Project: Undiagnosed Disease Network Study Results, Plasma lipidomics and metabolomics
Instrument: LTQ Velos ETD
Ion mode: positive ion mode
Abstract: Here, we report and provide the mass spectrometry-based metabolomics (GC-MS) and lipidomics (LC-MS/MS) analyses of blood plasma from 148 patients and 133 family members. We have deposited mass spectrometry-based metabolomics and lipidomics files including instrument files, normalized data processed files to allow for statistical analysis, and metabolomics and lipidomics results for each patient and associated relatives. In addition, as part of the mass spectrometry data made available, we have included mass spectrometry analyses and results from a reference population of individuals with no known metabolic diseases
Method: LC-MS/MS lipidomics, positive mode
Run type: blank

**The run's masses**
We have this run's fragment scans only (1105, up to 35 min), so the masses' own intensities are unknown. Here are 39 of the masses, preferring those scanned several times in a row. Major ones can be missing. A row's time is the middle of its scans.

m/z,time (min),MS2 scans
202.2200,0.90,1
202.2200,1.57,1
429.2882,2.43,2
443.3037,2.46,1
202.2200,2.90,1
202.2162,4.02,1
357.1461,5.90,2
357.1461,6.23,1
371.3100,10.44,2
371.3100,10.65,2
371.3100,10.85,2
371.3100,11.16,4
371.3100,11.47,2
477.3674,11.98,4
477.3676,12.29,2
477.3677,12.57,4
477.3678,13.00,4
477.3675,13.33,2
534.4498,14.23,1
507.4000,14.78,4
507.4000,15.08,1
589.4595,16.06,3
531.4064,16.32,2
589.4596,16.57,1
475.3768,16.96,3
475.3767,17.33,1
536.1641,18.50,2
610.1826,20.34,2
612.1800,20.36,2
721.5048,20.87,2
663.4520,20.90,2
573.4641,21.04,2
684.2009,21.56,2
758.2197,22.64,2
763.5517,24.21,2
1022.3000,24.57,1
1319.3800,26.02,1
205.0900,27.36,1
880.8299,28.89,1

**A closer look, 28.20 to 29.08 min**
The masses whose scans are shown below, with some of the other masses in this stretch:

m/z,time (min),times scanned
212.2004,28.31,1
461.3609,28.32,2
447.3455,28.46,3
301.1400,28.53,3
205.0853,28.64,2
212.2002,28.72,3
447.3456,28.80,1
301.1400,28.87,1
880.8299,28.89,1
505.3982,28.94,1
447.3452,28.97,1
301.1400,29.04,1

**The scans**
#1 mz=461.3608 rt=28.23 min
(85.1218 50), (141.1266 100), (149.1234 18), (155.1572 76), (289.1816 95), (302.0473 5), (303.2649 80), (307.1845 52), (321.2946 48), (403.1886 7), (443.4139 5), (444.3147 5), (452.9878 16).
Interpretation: Best ion formula, uncertain: C29H49O4+. Some main peaks are unassigned, so the spectrum may be mixed.

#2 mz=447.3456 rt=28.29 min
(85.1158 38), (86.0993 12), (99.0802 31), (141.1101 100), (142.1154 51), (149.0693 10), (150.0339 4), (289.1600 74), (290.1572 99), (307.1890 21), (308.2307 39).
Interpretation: Best ion formula, uncertain: C28H47O4+. Some main peaks are unassigned, so the spectrum may be mixed.

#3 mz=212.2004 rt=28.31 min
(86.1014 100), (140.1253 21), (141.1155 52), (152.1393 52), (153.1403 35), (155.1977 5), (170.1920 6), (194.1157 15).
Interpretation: Best ion formula, uncertain: C13H26NO+. A better scan would help confirm this. Some main peaks are unassigned, so the spectrum may be mixed.

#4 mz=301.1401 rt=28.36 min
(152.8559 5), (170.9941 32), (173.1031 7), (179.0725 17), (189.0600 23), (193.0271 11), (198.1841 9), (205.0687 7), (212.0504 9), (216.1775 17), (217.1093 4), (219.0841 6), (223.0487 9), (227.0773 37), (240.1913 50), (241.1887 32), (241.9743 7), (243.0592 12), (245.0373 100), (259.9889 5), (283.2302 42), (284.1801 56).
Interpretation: Best ion formula, uncertain: C16H22NaO4+. A better scan would help confirm this. Some main peaks are unassigned, so the spectrum may be mixed.

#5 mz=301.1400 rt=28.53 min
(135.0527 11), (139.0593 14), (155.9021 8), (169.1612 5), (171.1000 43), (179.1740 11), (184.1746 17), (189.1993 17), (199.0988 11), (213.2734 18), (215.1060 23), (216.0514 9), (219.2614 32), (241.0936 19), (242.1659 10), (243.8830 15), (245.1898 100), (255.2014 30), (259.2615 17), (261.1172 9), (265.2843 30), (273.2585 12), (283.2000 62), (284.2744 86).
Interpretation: Best ion formula, uncertain: C16H22NaO4+. A better scan would help confirm this. Some main peaks are unassigned, so the spectrum may be mixed.

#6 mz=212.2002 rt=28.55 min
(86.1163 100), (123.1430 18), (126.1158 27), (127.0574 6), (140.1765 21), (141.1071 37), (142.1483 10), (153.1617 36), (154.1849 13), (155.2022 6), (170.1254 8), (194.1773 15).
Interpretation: Best ion formula, uncertain: C13H26NO+. A better scan would help confirm this. Some main peaks are unassigned, so the spectrum may be mixed.

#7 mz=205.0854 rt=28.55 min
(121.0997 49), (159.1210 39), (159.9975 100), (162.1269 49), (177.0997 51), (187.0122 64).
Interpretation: The ion is C12H13O3+. A better scan would help confirm this.

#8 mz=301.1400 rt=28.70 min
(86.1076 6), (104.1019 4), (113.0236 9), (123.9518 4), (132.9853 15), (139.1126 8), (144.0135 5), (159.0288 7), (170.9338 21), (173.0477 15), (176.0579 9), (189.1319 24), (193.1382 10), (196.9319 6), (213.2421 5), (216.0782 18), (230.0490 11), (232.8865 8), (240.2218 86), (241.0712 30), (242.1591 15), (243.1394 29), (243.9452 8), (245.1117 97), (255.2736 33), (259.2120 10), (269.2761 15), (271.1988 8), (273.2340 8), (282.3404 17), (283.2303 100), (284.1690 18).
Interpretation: Best ion formula, uncertain: C16H22NaO4+. A better scan would help confirm this. Some main peaks are unassigned, so the spectrum may be mixed.

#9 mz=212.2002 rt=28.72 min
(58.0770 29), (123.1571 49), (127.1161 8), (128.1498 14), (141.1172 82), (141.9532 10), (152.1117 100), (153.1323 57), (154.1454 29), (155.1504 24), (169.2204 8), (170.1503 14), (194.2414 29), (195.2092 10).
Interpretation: Best ion formula, uncertain: C13H26NO+. Some main peaks are unassigned, so the spectrum may be mixed.

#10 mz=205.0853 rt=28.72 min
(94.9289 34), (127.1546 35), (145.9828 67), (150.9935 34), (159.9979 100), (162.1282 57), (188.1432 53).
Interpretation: Best ion formula, uncertain: C12H13O3+. A better scan would help confirm this.

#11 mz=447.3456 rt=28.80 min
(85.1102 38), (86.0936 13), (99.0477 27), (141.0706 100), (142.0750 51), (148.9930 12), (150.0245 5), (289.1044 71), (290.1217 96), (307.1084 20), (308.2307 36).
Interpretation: Best ion formula, uncertain: C28H47O4+. A better scan would help confirm this. Some main peaks are unassigned, so the spectrum may be mixed.

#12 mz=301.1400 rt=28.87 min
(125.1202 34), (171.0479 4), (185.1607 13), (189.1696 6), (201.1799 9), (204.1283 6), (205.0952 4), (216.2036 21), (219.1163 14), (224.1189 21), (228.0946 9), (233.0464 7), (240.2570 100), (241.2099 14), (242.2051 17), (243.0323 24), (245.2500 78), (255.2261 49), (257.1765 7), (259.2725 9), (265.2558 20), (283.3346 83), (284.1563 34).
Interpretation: Best ion formula, uncertain: C16H22NaO4+. A better scan would help confirm this. Some main peaks are unassigned, so the spectrum may be mixed.

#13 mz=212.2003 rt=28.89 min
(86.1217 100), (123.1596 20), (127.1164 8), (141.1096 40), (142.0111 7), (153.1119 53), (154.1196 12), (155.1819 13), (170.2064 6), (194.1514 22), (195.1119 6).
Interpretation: Best ion formula, uncertain: C13H26NO+. A better scan would help confirm this. Some main peaks are unassigned, so the spectrum may be mixed.

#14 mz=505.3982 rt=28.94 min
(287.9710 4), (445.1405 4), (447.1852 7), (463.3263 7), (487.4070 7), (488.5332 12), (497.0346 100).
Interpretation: Best ion formula, uncertain: C30H53N2O4+. A better scan would help confirm this. Some main peaks are unassigned, so the spectrum may be mixed.

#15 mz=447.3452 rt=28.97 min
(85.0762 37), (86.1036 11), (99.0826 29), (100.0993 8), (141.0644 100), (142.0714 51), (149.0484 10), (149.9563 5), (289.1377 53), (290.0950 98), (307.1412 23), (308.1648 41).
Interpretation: Best ion formula, uncertain: C28H47O4+. A better scan would help confirm this. Some main peaks are unassigned, so the spectrum may be mixed.

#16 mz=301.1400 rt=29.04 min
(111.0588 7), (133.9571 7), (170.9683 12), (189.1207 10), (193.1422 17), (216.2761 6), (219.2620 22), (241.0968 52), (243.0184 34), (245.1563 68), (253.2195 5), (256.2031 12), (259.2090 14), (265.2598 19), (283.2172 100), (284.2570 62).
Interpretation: Best ion formula, uncertain: C16H22NaO4+. A better scan would help confirm this. Some main peaks are unassigned, so the spectrum may be mixed.

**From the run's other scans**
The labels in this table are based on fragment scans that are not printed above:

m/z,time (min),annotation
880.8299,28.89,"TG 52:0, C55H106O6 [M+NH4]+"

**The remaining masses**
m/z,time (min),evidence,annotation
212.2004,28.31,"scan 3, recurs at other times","tentatively C13H26NO+ (the spectrum may be mixed) (perhaps background, or a peak's tail)"
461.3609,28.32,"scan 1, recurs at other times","tentatively C29H49O4+ (the spectrum may be mixed) (perhaps background, or a peak's tail)"
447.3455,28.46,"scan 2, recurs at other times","tentatively C28H47O4+ (the spectrum may be mixed) (perhaps background, or a peak's tail)"
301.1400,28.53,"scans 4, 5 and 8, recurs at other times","tentatively C16H22NaO4+ (the spectrum may be mixed) (perhaps background, or a peak's tail)"
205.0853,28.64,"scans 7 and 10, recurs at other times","probably C12H13O3+ (perhaps background, or a peak's tail)"
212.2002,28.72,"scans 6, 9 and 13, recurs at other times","tentatively C13H26NO+ (the spectrum may be mixed) (perhaps background, or a peak's tail)"
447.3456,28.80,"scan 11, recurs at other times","tentatively C28H47O4+ (the spectrum may be mixed) (perhaps background, or a peak's tail)"
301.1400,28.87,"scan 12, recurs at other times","tentatively C16H22NaO4+ (the spectrum may be mixed) (perhaps background, or a peak's tail)"
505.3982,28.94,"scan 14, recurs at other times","tentatively C30H53N2O4+ (the spectrum may be mixed) (perhaps background, or a peak's tail)"
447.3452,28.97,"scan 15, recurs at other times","tentatively C28H47O4+ (the spectrum may be mixed) (perhaps background, or a peak's tail)"
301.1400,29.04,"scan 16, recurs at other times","tentatively C16H22NaO4+ (the spectrum may be mixed) (perhaps background, or a peak's tail)"